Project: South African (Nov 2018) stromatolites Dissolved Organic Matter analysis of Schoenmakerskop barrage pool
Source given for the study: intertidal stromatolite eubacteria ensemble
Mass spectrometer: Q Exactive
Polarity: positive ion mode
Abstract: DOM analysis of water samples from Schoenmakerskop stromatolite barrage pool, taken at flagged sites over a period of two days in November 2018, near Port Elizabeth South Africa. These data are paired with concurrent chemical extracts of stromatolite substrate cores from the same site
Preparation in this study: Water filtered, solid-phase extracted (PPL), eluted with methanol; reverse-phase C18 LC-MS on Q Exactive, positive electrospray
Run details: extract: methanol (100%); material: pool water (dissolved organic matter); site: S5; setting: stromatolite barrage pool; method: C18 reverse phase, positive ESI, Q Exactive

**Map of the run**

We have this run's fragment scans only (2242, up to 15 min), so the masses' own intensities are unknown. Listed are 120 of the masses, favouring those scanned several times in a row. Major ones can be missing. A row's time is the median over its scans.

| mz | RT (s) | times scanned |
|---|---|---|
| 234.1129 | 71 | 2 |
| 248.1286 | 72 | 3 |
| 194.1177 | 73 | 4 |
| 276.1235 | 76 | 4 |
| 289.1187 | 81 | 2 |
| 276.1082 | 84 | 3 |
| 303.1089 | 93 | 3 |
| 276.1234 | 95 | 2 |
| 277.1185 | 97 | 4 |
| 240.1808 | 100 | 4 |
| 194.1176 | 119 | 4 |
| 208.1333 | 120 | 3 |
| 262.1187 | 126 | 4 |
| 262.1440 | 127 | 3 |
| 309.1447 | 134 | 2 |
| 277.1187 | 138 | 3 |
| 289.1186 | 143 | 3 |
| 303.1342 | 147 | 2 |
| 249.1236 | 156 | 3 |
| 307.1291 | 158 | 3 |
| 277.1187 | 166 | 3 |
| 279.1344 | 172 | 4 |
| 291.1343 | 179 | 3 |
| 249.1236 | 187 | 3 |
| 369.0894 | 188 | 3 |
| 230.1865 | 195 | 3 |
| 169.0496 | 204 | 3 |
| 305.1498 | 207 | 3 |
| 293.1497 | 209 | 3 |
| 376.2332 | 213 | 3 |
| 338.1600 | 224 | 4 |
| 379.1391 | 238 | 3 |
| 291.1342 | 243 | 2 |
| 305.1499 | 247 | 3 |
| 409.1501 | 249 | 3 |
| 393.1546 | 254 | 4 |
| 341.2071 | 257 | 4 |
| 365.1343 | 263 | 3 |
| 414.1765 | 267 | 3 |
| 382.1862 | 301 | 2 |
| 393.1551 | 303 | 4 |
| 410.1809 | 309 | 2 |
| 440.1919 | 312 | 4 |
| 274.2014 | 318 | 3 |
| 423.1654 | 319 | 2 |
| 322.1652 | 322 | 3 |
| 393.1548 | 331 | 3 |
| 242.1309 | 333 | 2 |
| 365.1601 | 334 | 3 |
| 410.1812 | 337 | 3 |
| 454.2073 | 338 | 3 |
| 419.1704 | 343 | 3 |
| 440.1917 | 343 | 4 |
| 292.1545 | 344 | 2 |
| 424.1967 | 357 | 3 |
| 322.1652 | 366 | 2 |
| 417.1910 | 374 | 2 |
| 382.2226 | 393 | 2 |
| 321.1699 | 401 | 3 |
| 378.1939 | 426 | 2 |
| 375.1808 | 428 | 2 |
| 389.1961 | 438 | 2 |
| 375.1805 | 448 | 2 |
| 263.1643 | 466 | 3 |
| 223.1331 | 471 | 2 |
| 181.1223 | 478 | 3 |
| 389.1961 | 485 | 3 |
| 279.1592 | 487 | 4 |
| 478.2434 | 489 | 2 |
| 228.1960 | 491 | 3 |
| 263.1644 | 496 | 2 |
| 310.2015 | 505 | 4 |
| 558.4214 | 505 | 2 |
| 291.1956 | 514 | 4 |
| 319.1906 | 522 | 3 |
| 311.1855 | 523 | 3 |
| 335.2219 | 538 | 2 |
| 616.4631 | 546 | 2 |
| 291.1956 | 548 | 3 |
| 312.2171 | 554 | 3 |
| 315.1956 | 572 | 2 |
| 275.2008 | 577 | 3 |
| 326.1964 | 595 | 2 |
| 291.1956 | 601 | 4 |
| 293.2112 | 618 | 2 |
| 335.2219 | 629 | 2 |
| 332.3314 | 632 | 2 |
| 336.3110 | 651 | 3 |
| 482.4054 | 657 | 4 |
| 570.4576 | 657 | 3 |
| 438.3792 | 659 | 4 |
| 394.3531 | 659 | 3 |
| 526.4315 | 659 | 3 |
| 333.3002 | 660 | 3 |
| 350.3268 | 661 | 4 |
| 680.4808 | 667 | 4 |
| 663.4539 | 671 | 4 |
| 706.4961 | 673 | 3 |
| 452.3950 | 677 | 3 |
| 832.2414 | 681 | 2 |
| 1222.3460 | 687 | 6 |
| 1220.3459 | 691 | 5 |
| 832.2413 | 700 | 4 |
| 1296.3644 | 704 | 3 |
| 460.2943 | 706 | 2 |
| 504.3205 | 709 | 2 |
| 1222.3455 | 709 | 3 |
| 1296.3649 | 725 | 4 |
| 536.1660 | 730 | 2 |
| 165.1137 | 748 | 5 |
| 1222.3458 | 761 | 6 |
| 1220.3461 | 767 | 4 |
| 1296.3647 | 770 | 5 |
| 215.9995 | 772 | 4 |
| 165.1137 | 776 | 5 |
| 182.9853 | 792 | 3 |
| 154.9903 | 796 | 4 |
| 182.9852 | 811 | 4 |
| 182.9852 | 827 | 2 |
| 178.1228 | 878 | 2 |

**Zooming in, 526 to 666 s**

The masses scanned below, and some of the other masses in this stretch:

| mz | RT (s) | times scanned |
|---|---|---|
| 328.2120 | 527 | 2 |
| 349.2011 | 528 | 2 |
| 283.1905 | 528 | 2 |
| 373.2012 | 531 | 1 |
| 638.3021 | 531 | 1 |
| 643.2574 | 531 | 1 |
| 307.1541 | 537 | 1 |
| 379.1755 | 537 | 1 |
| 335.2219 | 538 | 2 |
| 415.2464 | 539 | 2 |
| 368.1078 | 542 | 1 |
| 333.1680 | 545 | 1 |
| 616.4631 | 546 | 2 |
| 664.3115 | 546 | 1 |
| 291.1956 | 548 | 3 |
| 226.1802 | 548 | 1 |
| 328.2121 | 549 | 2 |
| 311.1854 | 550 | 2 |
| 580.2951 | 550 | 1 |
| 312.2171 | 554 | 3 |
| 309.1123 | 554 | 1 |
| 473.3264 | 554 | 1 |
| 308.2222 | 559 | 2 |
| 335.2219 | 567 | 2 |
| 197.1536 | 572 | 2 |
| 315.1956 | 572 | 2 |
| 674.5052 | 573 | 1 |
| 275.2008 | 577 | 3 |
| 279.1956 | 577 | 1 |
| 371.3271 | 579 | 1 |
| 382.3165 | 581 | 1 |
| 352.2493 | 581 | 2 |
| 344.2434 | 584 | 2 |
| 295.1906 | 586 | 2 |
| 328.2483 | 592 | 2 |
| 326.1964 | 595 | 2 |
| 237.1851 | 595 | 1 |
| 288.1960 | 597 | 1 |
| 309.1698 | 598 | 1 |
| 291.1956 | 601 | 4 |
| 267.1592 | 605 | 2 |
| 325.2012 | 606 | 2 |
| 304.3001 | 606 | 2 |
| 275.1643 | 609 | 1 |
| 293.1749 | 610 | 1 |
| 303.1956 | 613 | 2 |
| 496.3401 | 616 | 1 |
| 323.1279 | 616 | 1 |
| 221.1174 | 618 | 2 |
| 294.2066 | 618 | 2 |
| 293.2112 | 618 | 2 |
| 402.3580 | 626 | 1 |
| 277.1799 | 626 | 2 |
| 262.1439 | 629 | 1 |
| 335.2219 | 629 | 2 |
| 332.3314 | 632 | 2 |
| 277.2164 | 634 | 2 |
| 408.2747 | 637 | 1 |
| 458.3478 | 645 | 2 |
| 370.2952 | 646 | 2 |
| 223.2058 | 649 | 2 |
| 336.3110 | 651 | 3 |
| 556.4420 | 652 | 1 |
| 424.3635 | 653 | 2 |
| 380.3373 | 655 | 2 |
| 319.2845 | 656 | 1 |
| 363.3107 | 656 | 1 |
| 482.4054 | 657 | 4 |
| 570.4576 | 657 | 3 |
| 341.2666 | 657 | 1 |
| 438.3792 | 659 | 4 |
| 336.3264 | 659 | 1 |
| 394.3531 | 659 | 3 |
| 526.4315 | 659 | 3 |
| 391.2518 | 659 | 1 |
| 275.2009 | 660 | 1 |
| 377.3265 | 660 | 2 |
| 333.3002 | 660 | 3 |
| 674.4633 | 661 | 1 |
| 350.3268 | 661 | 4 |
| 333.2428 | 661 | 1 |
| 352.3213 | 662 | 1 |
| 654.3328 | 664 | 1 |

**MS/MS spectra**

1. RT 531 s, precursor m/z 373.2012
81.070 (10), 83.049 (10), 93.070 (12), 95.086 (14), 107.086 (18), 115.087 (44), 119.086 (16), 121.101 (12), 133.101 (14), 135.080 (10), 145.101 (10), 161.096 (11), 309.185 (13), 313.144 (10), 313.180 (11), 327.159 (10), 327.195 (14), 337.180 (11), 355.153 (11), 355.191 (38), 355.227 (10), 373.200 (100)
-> Composition C22H29O5+; not identified further. Confidence 0.99.
Fragment ions:
- 81.070: C6H9+
- 83.049: C5H7O+
- 93.070: C7H9+
- 95.086: C7H11+
- 107.086: C8H11+
- 119.086: C9H11+
- 133.101: C10H13+
- 145.101: C11H13+
- 161.096: C11H13O+
- 309.185: C21H25O2+
- 313.144: C19H21O4+
- 313.180: C20H25O3+
- 327.159: C20H23O4+
- 327.195: C21H27O3+
- 337.180: C22H25O3+
- 355.191: C22H27O4+
- 373.200: C22H29O5+ (precursor)

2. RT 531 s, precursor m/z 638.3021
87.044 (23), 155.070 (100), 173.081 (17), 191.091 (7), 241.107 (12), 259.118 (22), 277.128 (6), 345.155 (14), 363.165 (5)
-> [M+NH4]+ of C28H44O15, probably CC(O)CC(=O)OC(C)CC(=O)OC(C)CC(=O)OC(C)CC(=O)OC(C)CC(=O)OC(C)CC(=O)OC(C)CC(=O)O. Confidence 0.75. Class: Carboxylic acids and derivatives.
Possible structures for C28H44O15 [M+NH4]+ (probability):
- CC(O)CC(=O)OC(C)CC(=O)OC(C)CC(=O)OC(C)CC(=O)OC(C)CC(=O)OC(C)CC(=O)OC(C)CC(=O)O (0.75)
- none of these (0.25)
Fragment ions:
- 87.044: C4H7O2+
- 155.070: C8H11O3+
- 173.081: C8H13O4+
- 191.091: C8H15O5+
- 241.107: C12H17O5+
- 259.118: C12H19O6+
- 277.128: C12H21O7+
- 345.155: C16H25O8+
- 363.165: C16H27O9+

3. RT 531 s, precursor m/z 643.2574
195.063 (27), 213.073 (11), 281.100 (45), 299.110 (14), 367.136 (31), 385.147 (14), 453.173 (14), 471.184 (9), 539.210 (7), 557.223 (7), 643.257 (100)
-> Elutes with scan 2, and together they fit one molecule, C28H44O15, as [M+NH4]+ there and [M+Na]+ here. [M+Na]+ of C28H44O15, probably CC(O)CC(=O)OC(C)CC(=O)OC(C)CC(=O)OC(C)CC(=O)OC(C)CC(=O)OC(C)CC(=O)OC(C)CC(=O)O. Confidence 0.79. Class: Carboxylic acids and derivatives.
Possible structures for C28H44O15 [M+Na]+ (probability):
- CC(O)CC(=O)OC(C)CC(=O)OC(C)CC(=O)OC(C)CC(=O)OC(C)CC(=O)OC(C)CC(=O)OC(C)CC(=O)O (0.79)
- none of these (0.21)
Fragment ions:
- 195.063: C8H12NaO4+
- 213.073: C8H14NaO5+
- 281.100: C12H18NaO6+
- 299.110: C12H20NaO7+
- 367.136: C16H24NaO8+
- 385.147: C16H26NaO9+
- 453.173: C20H30NaO10+
- 471.184: C20H32NaO11+
- 539.210: C24H36NaO12+
- 557.223: C26H37O13+
- 643.257: C28H44NaO15+ (precursor)

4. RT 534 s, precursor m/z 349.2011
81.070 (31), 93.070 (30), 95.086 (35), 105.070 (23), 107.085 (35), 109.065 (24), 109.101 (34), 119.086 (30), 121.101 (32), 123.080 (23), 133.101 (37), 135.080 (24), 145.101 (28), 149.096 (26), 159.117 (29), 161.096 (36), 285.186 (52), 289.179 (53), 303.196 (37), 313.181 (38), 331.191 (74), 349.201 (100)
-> C20H29O5+; most likely C20H28O5 as [M+H]+. No structure assigned. Confidence 0.87.
Fragment ions:
- 81.070: C6H9+
- 93.070: C7H9+
- 95.086: C7H11+
- 105.070: C8H9+
- 107.085: C8H11+
- 109.065: C7H9O+
- 109.101: C8H13+
- 119.086: C9H11+
- 133.101: C10H13+
- 145.101: C11H13+
- 149.096: C10H13O+
- 159.117: C12H15+
- 161.096: C11H13O+
- 285.186: C19H25O2+
- 289.179: C18H25O3+
- 303.196: C19H27O3+
- 331.191: C20H27O4+
- 349.201: C20H29O5+ (precursor)

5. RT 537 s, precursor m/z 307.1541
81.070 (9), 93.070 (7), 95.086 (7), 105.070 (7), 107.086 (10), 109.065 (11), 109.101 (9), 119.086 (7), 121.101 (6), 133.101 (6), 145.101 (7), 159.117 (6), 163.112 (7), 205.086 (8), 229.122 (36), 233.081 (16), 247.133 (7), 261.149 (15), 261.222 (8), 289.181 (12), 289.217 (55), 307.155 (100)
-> C17H23O5+; most likely C17H22O5 as [M+H]+. No structure assigned. Confidence 0.80.
Fragment ions:
- 81.070: C6H9+
- 93.070: C7H9+
- 95.086: C7H11+
- 105.070: C8H9+
- 107.086: C8H11+
- 109.065: C7H9O+
- 109.101: C8H13+
- 119.086: C9H11+
- 133.101: C10H13+
- 145.101: C11H13+
- 159.117: C12H15+
- 163.112: C11H15O+
- 205.086: C12H13O3+
- 229.122: C15H17O2+
- 233.081: C13H13O4+
- 247.133: C15H19O3+
- 261.149: C16H21O3+
- 307.155: C17H23O5+ (precursor)

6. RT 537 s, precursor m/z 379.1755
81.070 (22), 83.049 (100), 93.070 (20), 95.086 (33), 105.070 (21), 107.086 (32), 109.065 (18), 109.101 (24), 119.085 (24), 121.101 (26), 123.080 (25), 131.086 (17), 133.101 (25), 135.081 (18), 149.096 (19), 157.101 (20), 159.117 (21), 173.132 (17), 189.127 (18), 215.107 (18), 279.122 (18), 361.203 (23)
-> C20H27O7+; most likely C20H26O7 as [M+H]+. No structure assigned. Confidence 0.89.
Possible structures for C20H26O7 [M+H]+ (probability):
- CC=C(C)C(=O)OC(C1=C(C)C(=O)OC1O)C1(C)C(C)CCC2OC21C=O (0.06)
- CC(C)=CC(=O)OC(C1=C(C)C(=O)OC1O)C1(C)C(C)CCC2OC21C=O (0.05)
- none of these (0.89)
Fragment ions:
- 81.070: C6H9+
- 83.049: C5H7O+
- 93.070: C7H9+
- 95.086: C7H11+
- 105.070: C8H9+
- 107.086: C8H11+
- 109.065: C7H9O+
- 109.101: C8H13+
- 119.085: C9H11+
- 131.086: C10H11+
- 133.101: C10H13+
- 149.096: C10H13O+
- 157.101: C12H13+
- 159.117: C12H15+
- 173.132: C13H17+
- 189.127: C13H17O+
- 215.107: C14H15O2+
- 279.122: C15H19O5+

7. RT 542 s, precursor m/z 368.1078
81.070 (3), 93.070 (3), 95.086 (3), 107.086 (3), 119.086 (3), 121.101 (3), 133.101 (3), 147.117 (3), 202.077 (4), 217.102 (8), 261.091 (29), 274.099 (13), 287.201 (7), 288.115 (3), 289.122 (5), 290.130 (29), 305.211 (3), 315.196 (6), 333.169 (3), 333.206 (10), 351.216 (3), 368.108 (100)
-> Tentatively CC(C)c1nc(N(C)S(C)(=O)=O)nc(-c2ccc(F)cc2)c1C(=O)O or a related isomer (C16H18FN3O4S, [M+H]+). Confidence 0.51.
Possible structures for C16H18FN3O4S [M+H]+ (probability):
- CC(C)c1nc(N(C)S(C)(=O)=O)nc(-c2ccc(F)cc2)c1C(=O)O (0.28)
- none of these (0.72)
Fragment ions:
- 81.070: C6H9+
- 95.086: C7H11+
- 107.086: C8H11+
- 133.101: C10H13+
- 147.117: C11H15+
- 202.077: C11H9FN3+
- 217.102: C14H14FO+
- 261.091: C10H17N2O4S+
- 274.099: C14H13FN3O2+
- 288.115: C15H15FN3O2+
- 289.122: C15H16FN3O2+•
- 290.130: C15H17FN3O2+
- 368.108: C16H19FN3O4S+ (precursor)

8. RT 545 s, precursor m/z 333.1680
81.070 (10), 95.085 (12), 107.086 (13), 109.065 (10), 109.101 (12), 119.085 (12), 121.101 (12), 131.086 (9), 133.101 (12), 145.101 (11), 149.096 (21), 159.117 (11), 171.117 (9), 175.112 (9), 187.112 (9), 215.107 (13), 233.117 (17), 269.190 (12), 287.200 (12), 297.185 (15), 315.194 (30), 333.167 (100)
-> Composition C17H26NaO5+; not identified further. This ion alone may not settle the call. Confidence 0.94.
Fragment ions:
- 81.070: C6H9+
- 95.085: C7H11+
- 107.086: C8H11+
- 109.065: C7H9O+
- 109.101: C8H13+
- 119.085: C9H11+
- 131.086: C10H11+
- 133.101: C10H13+
- 145.101: C11H13+
- 149.096: C10H13O+
- 159.117: C12H15+
- 171.117: C13H15+
- 175.112: C12H15O+
- 187.112: C13H15O+
- 215.107: C14H15O2+
- 233.117: C14H17O3+
- 333.167: C17H26NaO5+ (precursor)

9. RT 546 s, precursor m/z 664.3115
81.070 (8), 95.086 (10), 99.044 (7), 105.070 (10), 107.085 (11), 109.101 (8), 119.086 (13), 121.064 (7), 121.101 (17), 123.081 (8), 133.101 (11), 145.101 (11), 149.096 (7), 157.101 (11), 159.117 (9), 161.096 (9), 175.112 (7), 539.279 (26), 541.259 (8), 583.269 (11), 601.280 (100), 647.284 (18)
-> Ranked ion formulas (unconfirmed): C37H46NO10+, score 0.75. If C37H46NO10+: peaks explained: 647.284 C37H43O10+, 601.280 C36H41O8+, 583.269 C36H39O7+, 541.259 C34H37O6+, 539.279 C35H39O5+, 175.112 C12H15O+, 161.096 C11H13O+, 159.117 C12H15+, 157.101 C12H13+, 149.096 C10H13O+, 145.101 C11H13+, 133.101 C10H13+, 121.064 C8H9O+, 119.086 C9H11+, 109.101 C8H13+, 107.085 C8H11+, 105.070 C8H9+, 99.044 C5H7O2+, 95.086 C7H11+, 81.070 C6H9+. Precursor loses NH3 to 647.284.

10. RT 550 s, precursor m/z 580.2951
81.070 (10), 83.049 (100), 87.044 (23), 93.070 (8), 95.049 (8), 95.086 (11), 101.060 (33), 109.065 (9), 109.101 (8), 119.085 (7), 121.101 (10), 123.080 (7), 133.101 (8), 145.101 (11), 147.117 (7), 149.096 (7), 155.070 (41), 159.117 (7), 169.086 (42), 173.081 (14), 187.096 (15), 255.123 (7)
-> C26H46NO13+; most likely C26H42O13 as [M+NH4]+. No structure assigned. Confidence 0.78.
Fragment ions:
- 81.070: C6H9+
- 83.049: C5H7O+
- 87.044: C4H7O2+
- 93.070: C7H9+
- 95.049: C6H7O+
- 95.086: C7H11+
- 101.060: C5H9O2+
- 109.065: C7H9O+
- 109.101: C8H13+
- 119.085: C9H11+
- 133.101: C10H13+
- 145.101: C11H13+
- 147.117: C11H15+
- 149.096: C10H13O+
- 155.070: C8H11O3+
- 159.117: C12H15+
- 169.086: C9H13O3+
- 173.081: C8H13O4+
- 187.096: C9H15O4+
- 255.123: C13H19O5+

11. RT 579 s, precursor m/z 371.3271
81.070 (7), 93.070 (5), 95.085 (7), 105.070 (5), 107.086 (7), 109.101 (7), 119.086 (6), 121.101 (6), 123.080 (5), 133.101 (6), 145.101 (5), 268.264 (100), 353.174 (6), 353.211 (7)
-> Best ion formula, uncertain: C21H43N2O3+. Confidence 0.85.
Fragment ions:
- 81.070: C6H9+
- 93.070: C7H9+
- 95.085: C7H11+
- 105.070: C8H9+
- 107.086: C8H11+
- 109.101: C8H13+
- 119.086: C9H11+
- 133.101: C10H13+
- 145.101: C11H13+
- 268.264: C17H34NO+

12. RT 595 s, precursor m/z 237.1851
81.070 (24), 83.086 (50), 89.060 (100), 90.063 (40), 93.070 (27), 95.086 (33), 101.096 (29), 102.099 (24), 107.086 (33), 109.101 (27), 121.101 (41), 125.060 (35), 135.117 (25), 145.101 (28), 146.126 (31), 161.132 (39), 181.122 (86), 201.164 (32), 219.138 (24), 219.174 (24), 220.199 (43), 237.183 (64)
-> Ranked ion formulas (unconfirmed): C15H25O2+, score 0.89. If C15H25O2+: fragment formulas: 219.174 C15H23O+, 201.164 C15H21+, 181.122 C11H17O2+, 161.132 C12H17+, 135.117 C10H15+, 125.060 C7H9O2+, 109.101 C8H13+, 107.086 C8H11+, 101.096 C6H13O+, 95.086 C7H11+, 93.070 C7H9+, 83.086 C6H11+, 81.070 C6H9+. Precursor loses H2O to 219.174, 2 H2O to 201.164, C4H8 to 181.122.

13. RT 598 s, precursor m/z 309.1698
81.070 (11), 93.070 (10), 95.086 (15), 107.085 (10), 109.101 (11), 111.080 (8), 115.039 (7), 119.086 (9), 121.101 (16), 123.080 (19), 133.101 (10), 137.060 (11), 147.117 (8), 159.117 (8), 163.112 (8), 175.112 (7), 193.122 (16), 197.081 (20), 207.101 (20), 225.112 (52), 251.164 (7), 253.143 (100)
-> Best ion formula, uncertain: C17H25O5+. Confidence 0.79.
Fragment ions:
- 81.070: C6H9+
- 93.070: C7H9+
- 95.086: C7H11+
- 107.085: C8H11+
- 109.101: C8H13+
- 111.080: C7H11O+
- 115.039: C5H7O3+
- 119.086: C9H11+
- 133.101: C10H13+
- 137.060: C8H9O2+
- 147.117: C11H15+
- 159.117: C12H15+
- 163.112: C11H15O+
- 175.112: C12H15O+
- 193.122: C12H17O2+
- 197.081: C10H13O4+
- 207.101: C12H15O3+
- 225.112: C12H17O4+
- 251.164: C15H23O3+
- 253.143: C14H21O4+

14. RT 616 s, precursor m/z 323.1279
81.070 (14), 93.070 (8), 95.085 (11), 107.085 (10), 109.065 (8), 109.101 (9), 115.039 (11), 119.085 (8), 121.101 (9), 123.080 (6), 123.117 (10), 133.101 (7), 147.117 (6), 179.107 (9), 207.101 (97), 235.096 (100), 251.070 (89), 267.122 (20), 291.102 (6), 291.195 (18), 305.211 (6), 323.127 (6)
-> [M+H]+ of C20H18O4; best candidate, uncertain: Pyranocoumarin, COC1(C)CC(c2ccccc2)c2c(c3ccccc3oc2=O)O1. Confidence 0.69.
Possible structures for C20H18O4 [M+H]+ (probability):
- Pyranocoumarin, COC1(C)CC(c2ccccc2)c2c(c3ccccc3oc2=O)O1 (0.69)
- none of these (0.31)
Fragment ions:
- 81.070: C6H9+
- 93.070: C7H9+
- 95.085: C7H11+
- 107.085: C8H11+
- 109.065: C7H9O+
- 109.101: C8H13+
- 115.039: C5H7O3+
- 119.085: C9H11+
- 133.101: C10H13+
- 207.101: C12H15O3+
- 235.096: C13H15O4+
- 251.070: C16H11O3+
- 291.102: C19H15O3+
- 323.127: C20H19O4+ (precursor)

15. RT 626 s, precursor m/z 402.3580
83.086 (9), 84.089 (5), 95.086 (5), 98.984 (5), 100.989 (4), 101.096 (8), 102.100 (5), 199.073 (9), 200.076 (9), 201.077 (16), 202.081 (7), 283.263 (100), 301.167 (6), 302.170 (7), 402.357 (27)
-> C23H48NO4+; most likely C23H48NO4 as [M]+. No structure assigned. Confidence 0.75.
Possible structures for C23H48NO4 [M]+ (probability):
- 2-hexadecanoyloxyethyl-bis(2-hydroxyethyl)-methylazanium, CCCCCCCCCCCCCCCC(=O)OCC[N+](C)(CCO)CCO (0.16)
- none of these (0.84)
Fragment ions:
- 83.086: C6H11+
- 95.086: C7H11+
- 101.096: C6H13O+
- 283.263: C18H35O2+
- 402.357: C23H48NO4+ (precursor)

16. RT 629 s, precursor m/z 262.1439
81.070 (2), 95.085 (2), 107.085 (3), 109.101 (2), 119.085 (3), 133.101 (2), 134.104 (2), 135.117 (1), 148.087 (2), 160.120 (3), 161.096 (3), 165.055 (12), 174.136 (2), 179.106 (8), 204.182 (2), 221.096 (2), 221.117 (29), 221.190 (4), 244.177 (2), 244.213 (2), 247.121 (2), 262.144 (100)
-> Best ion formula, uncertain: C15H20NO3+. Confidence 0.87.
Fragment ions:
- 81.070: C6H9+
- 95.085: C7H11+
- 107.085: C8H11+
- 109.101: C8H13+
- 119.085: C9H11+
- 133.101: C10H13+
- 135.117: C10H15+
- 161.096: C11H13O+
- 165.055: C9H9O3+
- 179.106: C11H15O2+
- 221.117: C13H17O3+
- 262.144: C15H20NO3+ (precursor)

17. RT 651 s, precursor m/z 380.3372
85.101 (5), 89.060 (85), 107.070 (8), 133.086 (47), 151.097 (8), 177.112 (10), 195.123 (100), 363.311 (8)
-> Tentatively 3,6,9,12-Tetraoxatetracosan-1-ol, CCCCCCCCCCCCOCCOCCOCCOCCO or a related isomer (C20H42O5, [M+NH4]+). Confidence 0.68. Class: Organooxygen compounds.
Fragment ions:
- 85.101: C6H13+
- 107.070: C4H11O3+
- 151.097: C6H15O4+
- 195.123: C8H19O5+
- 363.311: C20H43O5+

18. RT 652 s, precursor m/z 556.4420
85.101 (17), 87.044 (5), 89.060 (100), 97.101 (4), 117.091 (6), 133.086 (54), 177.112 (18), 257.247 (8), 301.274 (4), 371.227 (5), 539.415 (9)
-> Tentatively Octaethylene glycol monododecyl ether, CCCCCCCCCCCCOCCOCCOCCOCCOCCOCCOCCOCCO or a related isomer (C28H58O9, [M+NH4]+). Confidence 0.53. Class: Organooxygen compounds.
Possible structures for C28H58O9 [M+NH4]+ (probability):
- Octaethylene glycol monododecyl ether, CCCCCCCCCCCCOCCOCCOCCOCCOCCOCCOCCOCCO (0.41)
- none of these (0.59)
Fragment ions:
- 85.101: C6H13+
- 87.044: C4H7O2+
- 89.060: C4H9O2+
- 97.101: C7H13+
- 117.091: C6H13O2+
- 133.086: C6H13O3+
- 177.112: C8H17O4+
- 257.247: C16H33O2+
- 301.274: C18H37O3+
- 371.227: C16H35O9+
- 539.415: C28H59O9+

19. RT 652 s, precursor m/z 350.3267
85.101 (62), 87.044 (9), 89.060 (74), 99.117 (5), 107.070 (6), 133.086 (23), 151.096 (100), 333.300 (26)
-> Tentatively 2-[2-(2-tridecoxyethoxy)ethoxy]ethanol, CCCCCCCCCCCCCOCCOCCOCCO or a related isomer (C19H40O4, [M+NH4]+). Confidence 0.57. Class: Organooxygen compounds.
Fragment ions:
- 85.101: C6H13+
- 87.044: C4H7O2+
- 99.117: C7H15+
- 107.070: C4H11O3+
- 151.096: C6H15O4+
- 333.300: C19H41O4+

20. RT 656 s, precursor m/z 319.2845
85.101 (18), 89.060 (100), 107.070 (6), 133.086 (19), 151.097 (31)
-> Neutral formula C18H38O4 ([M+H]+); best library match Triethylene Glycol Monododecyl Ether, SMILES CCCCCCCCCCCCOCCOCCOCCO. Branching and double-bond position are not determined by this spectrum.
Fragment ions:
- 85.101: C6H13+
- 107.070: C4H11O3+
- 151.097: C6H15O4+

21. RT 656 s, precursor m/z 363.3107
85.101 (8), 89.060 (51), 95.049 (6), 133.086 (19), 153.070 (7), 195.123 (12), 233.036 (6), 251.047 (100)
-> Appears at about the same time as scan 17, and the two masses fit one molecule, C20H42O5, as [M+NH4]+ there and [M+H]+ here. The ion is then C20H43O5+.

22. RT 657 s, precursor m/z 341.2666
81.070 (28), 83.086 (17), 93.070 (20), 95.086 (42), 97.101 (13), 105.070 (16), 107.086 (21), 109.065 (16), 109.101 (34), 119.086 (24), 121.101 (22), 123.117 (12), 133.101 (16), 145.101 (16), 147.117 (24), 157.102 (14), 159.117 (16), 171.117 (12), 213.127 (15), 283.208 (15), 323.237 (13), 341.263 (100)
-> Comes out with scan 20, and together they fit one molecule, C18H38O4, as [M+H]+ there and [M+Na]+ here. Going by this scan only: Ranked ion formulas (unconfirmed): C18H38NaO4+, score 0.09. By mass alone: 133.101 C10H13+, 123.117 C9H15+, 119.086 C9H11+, 109.101 C8H13+, 109.065 C7H9O+, 107.086 C8H11+, 105.070 C8H9+, 97.101 C7H13+, 95.086 C7H11+, 93.070 C7H9+, 83.086 C6H11+, 81.070 C6H9+.

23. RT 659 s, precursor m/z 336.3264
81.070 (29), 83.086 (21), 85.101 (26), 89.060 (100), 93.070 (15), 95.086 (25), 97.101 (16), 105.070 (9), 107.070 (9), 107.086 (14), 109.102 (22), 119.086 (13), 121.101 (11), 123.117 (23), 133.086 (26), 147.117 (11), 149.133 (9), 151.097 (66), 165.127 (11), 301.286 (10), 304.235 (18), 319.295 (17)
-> Best ion formula, uncertain: C22H42NO+. A better scan would help confirm this.

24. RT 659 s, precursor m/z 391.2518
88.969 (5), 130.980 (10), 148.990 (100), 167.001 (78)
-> C20H39O5S+; most likely C20H38O5S as [M+H]+. No structure assigned. Confidence 0.88.
Possible structures for C20H38O5S [M+H]+ (probability):
- CCCCC(CC)COC(=O)CS(=O)CC(=O)OCC(CC)CCCC (in silico) (0.13)
- bis(2-ethylhexyl) 2-hydroxysulfanylbutanedioate, CCCCC(CC)COC(=O)CC(SO)C(=O)OCC(CC)CCCC (0.04)
- none of these (0.83)
Fragment ions:
- 88.969: C2HO2S+
- 130.980: C4H3O3S+
- 148.990: C4H5O4S+
- 167.001: C4H7O5S+

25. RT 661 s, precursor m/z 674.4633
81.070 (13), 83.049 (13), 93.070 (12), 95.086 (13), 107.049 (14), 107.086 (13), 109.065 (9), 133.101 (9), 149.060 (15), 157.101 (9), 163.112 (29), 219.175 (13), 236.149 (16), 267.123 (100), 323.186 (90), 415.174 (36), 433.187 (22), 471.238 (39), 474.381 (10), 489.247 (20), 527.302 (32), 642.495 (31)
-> [M+NH4]+ of C39H60O8, probably CC(C)(C)c1cc(CCC(=O)OCC(CO)(CO)COC(=O)CCc2cc(C(C)(C)C)c(O)c(C(C)(C)C)c2)cc(C(C)(C)C)c1O. Confidence 0.73. Class: Benzene and substituted derivatives.
Possible structures for C39H60O8 [M+NH4]+ (probability):
- CC(C)(C)c1cc(CCC(=O)OCC(CO)(CO)COC(=O)CCc2cc(C(C)(C)C)c(O)c(C(C)(C)C)c2)cc(C(C)(C)C)c1O (0.73)
- none of these (0.27)
Fragment ions:
- 81.070: C6H9+
- 83.049: C5H7O+
- 93.070: C7H9+
- 95.086: C7H11+
- 107.049: C7H7O+ hydroxybenzyl
- 107.086: C8H11+
- 109.065: C7H9O+
- 133.101: C10H13+
- 149.060: C9H9O2+
- 157.101: C12H13+
- 163.112: C11H15O+
- 219.175: C15H23O+
- 236.149: C10H22NO5+
- 267.123: C14H19O5+
- 323.186: C18H27O5+
- 433.187: C23H29O8+
- 489.247: C27H37O8+

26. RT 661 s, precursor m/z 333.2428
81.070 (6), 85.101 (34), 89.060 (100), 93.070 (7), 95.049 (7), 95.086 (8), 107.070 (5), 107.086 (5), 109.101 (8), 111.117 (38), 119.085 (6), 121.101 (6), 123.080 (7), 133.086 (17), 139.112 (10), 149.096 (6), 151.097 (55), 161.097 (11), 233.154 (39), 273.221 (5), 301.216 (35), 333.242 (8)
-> C21H33O3+; most likely C21H32O3 as [M+H]+. No structure assigned. Confidence 0.74.
Fragment ions:
- 81.070: C6H9+
- 85.101: C6H13+
- 93.070: C7H9+
- 95.049: C6H7O+
- 95.086: C7H11+
- 107.070: C4H11O3+
- 107.086: C8H11+
- 109.101: C8H13+
- 111.117: C8H15+
- 119.085: C9H11+
- 139.112: C9H15O+
- 149.096: C10H13O+
- 161.097: C11H13O+
- 233.154: C15H21O2+
- 273.221: C19H29O+
- 301.216: C20H29O2+
- 333.242: C21H33O3+ (precursor)

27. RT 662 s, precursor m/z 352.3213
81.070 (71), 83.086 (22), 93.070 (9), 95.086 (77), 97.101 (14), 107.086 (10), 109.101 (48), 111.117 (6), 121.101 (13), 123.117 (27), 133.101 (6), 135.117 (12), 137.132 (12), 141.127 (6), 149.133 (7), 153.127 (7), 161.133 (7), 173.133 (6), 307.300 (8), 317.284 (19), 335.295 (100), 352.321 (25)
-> A weak lead: FA 22:3, C22H38O2, [M+NH4]+. Confidence 0.55.
Fragment ions:
- 81.070: C6H9+
- 83.086: C6H11+
- 93.070: C7H9+
- 95.086: C7H11+
- 97.101: C7H13+
- 107.086: C8H11+
- 109.101: C8H13+
- 111.117: C8H15+
- 123.117: C9H15+
- 133.101: C10H13+
- 135.117: C10H15+
- 137.132: C10H17+
- 141.127: C9H17O+
- 149.133: C11H17+
- 153.127: C10H17O+
- 161.133: C12H17+
- 173.133: C13H17+
- 307.300: C21H39O+
- 317.284: C22H37O+
- 335.295: C22H39O2+
- 352.321: C22H42NO2+ (precursor)

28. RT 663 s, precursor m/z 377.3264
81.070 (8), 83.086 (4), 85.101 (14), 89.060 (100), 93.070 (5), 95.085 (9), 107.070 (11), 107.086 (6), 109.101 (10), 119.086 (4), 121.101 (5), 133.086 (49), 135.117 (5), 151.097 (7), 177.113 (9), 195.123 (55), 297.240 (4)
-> Tentatively 2-[2-[2-(2-tridecoxyethoxy)ethoxy]ethoxy]ethanol, CCCCCCCCCCCCCOCCOCCOCCOCCO or a related isomer (C21H44O5, [M+H]+). Confidence 0.60. Class: Organooxygen compounds.
Fragment ions:
- 81.070: C6H9+
- 83.086: C6H11+
- 85.101: C6H13+
- 93.070: C7H9+
- 95.085: C7H11+
- 107.070: C4H11O3+
- 107.086: C8H11+
- 109.101: C8H13+
- 119.086: C9H11+
- 135.117: C10H15+
- 151.097: C6H15O4+
- 195.123: C8H19O5+

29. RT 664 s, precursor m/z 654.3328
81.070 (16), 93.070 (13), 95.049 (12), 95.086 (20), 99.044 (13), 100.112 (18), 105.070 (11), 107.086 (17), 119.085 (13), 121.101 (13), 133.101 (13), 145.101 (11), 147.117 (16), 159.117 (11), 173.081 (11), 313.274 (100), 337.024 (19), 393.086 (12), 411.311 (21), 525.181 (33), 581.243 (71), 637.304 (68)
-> [M+NH4]+ of C33H50O8P2; best candidate, uncertain: CC(C)(C)c1ccc(OP2(=O)OCC3(CO2)COP(=O)(Oc2ccc(C(C)(C)C)cc2C(C)(C)C)OC3)c(C(C)(C)C)c1. A better scan would help confirm this. Confidence 0.60.
Possible structures for C33H50O8P2 [M+NH4]+ (probability):
- CC(C)(C)c1ccc(OP2(=O)OCC3(CO2)COP(=O)(Oc2ccc(C(C)(C)C)cc2C(C)(C)C)OC3)c(C(C)(C)C)c1 (0.60)
- none of these (0.40)
Fragment ions:
- 81.070: C6H9+
- 93.070: C7H9+
- 95.049: C6H7O+
- 95.086: C7H11+
- 99.044: C5H7O2+
- 105.070: C8H9+
- 107.086: C8H11+
- 119.085: C9H11+
- 133.101: C10H13+
- 145.101: C11H13+
- 147.117: C11H15+
- 159.117: C12H15+
- 173.081: C8H13O4+
- 313.274: C19H37O3+
- 337.024: C11H15O8P2+
- 393.086: C15H23O8P2+
- 411.311: C24H43O5+
- 525.181: C25H35O8P2+
- 581.243: C29H43O8P2+
- 637.304: C33H51O8P2+

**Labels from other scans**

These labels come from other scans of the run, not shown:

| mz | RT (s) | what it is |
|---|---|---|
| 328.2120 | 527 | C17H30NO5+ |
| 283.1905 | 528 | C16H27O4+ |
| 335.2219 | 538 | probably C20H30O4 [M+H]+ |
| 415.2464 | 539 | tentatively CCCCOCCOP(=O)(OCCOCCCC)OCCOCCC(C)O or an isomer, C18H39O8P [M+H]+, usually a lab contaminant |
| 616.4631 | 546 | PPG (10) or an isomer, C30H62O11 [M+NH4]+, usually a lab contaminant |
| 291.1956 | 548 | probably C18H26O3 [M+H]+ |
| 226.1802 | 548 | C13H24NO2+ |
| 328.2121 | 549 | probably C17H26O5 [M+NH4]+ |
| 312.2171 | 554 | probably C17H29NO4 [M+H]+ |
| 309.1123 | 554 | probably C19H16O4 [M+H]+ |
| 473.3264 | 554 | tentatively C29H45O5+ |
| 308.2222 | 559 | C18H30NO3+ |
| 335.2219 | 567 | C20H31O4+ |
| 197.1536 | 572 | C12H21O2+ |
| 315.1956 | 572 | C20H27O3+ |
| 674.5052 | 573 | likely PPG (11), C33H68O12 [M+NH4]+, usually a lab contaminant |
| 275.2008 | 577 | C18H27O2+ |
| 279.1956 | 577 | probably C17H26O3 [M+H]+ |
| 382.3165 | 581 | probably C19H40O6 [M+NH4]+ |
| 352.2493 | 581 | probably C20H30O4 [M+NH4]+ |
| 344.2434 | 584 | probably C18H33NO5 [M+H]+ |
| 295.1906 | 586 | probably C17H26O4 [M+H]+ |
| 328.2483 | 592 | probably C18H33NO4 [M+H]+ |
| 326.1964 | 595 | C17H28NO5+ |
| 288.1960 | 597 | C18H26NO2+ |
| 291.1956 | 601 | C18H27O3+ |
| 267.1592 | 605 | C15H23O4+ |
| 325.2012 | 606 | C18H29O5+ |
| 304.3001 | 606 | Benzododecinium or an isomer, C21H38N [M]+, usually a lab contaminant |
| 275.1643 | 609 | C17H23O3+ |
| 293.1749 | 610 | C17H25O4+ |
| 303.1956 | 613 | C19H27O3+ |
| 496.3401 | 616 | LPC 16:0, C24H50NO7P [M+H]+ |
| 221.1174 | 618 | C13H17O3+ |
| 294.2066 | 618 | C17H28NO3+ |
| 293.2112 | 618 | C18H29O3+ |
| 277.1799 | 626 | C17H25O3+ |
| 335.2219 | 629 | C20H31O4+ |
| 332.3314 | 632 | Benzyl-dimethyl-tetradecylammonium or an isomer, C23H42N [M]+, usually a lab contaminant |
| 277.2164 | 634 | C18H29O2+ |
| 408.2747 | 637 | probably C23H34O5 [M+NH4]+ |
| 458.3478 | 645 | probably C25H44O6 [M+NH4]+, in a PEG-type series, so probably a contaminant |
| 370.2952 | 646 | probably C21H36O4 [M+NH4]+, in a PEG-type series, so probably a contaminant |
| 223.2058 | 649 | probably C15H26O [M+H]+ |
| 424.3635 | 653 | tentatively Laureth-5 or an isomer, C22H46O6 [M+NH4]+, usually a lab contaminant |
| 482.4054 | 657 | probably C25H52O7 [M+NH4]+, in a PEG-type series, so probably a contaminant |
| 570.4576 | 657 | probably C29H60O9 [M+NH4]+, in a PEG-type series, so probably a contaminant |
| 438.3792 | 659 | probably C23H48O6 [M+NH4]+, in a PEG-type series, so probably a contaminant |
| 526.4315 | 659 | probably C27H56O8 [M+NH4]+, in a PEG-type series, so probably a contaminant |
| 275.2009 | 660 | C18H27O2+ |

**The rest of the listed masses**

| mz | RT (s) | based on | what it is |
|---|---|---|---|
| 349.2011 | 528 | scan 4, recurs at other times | probably C20H28O5 [M+H]+ (perhaps background, or a peak's tail) |
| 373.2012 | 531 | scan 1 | C22H29O5+ |
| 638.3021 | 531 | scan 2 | likely CC(O)CC(=O)OC(C)CC(=O)OC(C)CC(=O)OC(C)CC(=O)OC(C)CC(=O)OC(C)CC(=O)OC(C)CC(=O)O, C28H44O15 [M+NH4]+, usually a lab contaminant |
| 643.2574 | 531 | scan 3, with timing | probably [M+Na]+ of the molecule that gives 638.3021 (C28H44O15), usually a lab contaminant |
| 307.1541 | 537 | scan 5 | probably C17H22O5 [M+H]+ |
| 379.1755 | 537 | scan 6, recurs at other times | probably C20H26O7 [M+H]+ (perhaps background, or a peak's tail) |
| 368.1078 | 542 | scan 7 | tentatively CC(C)c1nc(N(C)S(C)(=O)=O)nc(-c2ccc(F)cc2)c1C(=O)O or an isomer, C16H18FN3O4S [M+H]+ |
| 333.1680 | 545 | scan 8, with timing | probably [M+Na]+ of the molecule that gives 328.2121 (C17H26O5) |
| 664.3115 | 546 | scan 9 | unassigned |
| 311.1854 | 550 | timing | probably [M+H]+ of the molecule that gives 328.2121 (C17H26O5) |
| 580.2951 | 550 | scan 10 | probably C26H42O13 [M+NH4]+ |
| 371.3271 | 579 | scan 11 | tentatively C21H43N2O3+ |
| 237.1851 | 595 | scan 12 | unassigned |
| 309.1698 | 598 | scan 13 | tentatively C17H25O5+ |
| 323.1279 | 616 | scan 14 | tentatively Pyranocoumarin, C20H18O4 [M+H]+ |
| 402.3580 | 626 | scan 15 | probably C23H48NO4 [M]+ |
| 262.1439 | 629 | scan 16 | tentatively C15H20NO3+ |
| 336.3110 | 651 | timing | probably [M+NH4]+ of the molecule that gives 319.2845 (putatively Triethylene Glycol Monododecyl Ether or an isomer), usually a lab contaminant |
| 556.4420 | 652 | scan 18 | tentatively Octaethylene glycol monododecyl ether or an isomer, C28H58O9 [M+NH4]+, usually a lab contaminant |
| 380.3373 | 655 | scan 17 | tentatively 3,6,9,12-Tetraoxatetracosan-1-ol or an isomer, C20H42O5 [M+NH4]+, usually a lab contaminant |
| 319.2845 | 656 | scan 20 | putatively Triethylene Glycol Monododecyl Ether or an isomer, C18H38O4 [M+H]+, usually a lab contaminant |
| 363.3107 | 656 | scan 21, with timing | probably [M+H]+ of the molecule that gives 380.3373 (tentatively 3,6,9,12-Tetraoxatetracosan-1-ol or an isomer), usually a lab contaminant |
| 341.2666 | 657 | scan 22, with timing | probably [M+Na]+ of the molecule that gives 319.2845 (putatively Triethylene Glycol Monododecyl Ether or an isomer), usually a lab contaminant |
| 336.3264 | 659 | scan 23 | tentatively C22H42NO+ |
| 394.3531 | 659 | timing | probably [M+NH4]+ of the molecule that gives 377.3265 (C21H44O5), usually a lab contaminant |
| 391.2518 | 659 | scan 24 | probably C20H38O5S [M+H]+ |
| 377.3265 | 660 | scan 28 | tentatively 2-[2-[2-(2-tridecoxyethoxy)ethoxy]ethoxy]ethanol or an isomer, C21H44O5 [M+H]+, usually a lab contaminant |
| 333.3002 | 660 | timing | probably [M+H]+ of the molecule that gives 350.3268 (tentatively 2-[2-(2-tridecoxyethoxy)ethoxy]ethanol or an isomer), usually a lab contaminant |
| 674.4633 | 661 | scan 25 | likely CC(C)(C)c1cc(CCC(=O)OCC(CO)(CO)COC(=O)CCc2cc(C(C)(C)C)c(O)c(C(C)(C)C)c2)cc(C(C)(C)C)c1O, C39H60O8 [M+NH4]+, usually a lab contaminant |
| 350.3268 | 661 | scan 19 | tentatively 2-[2-(2-tridecoxyethoxy)ethoxy]ethanol or an isomer, C19H40O4 [M+NH4]+, usually a lab contaminant |
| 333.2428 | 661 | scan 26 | probably C21H32O3 [M+H]+ |
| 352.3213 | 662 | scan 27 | tentatively FA 22:3, C22H38O2 [M+NH4]+ |
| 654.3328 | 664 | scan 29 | tentatively CC(C)(C)c1ccc(OP2(=O)OCC3(CO2)COP(=O)(Oc2ccc(C(C)(C)C)cc2C(C)(C)C)OC3)c(C(C)(C)C)c1, C33H50O8P2 [M+NH4]+, usually a lab contaminant |

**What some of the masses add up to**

- At 531 s, 2 masses probably come from one molecule, likely CC(O)CC(=O)OC(C)CC(=O)OC(C)CC(=O)OC(C)CC(=O)OC(C)CC(=O)OC(C)CC(=O)OC(C)CC(=O)O (C28H44O15), usually a lab contaminant: 638.3021 [M+NH4]+ and 643.2574 [M+Na]+.
- At 549 s, 3 masses probably come from one molecule, C17H26O5: 328.2121 [M+NH4]+, 311.1854 [M+H]+ and 333.1680 [M+Na]+.
- At 655 s, 2 masses probably come from one molecule, tentatively 3,6,9,12-Tetraoxatetracosan-1-ol or an isomer (C20H42O5), usually a lab contaminant: 380.3373 [M+NH4]+ and 363.3107 [M+H]+.
- At 656 s, 3 masses probably come from one molecule, putatively Triethylene Glycol Monododecyl Ether or an isomer (C18H38O4), usually a lab contaminant: 319.2845 [M+H]+, 341.2666 [M+Na]+ and 336.3110 [M+NH4]+.
- At 660 s, 2 masses probably come from one molecule, tentatively 2-[2-[2-(2-tridecoxyethoxy)ethoxy]ethoxy]ethanol or an isomer (C21H44O5), usually a lab contaminant: 377.3265 [M+H]+ and 394.3531 [M+NH4]+.
- At 661 s, 2 masses probably come from one molecule, tentatively 2-[2-(2-tridecoxyethoxy)ethoxy]ethanol or an isomer (C19H40O4), usually a lab contaminant: 350.3268 [M+NH4]+ and 333.3002 [M+H]+.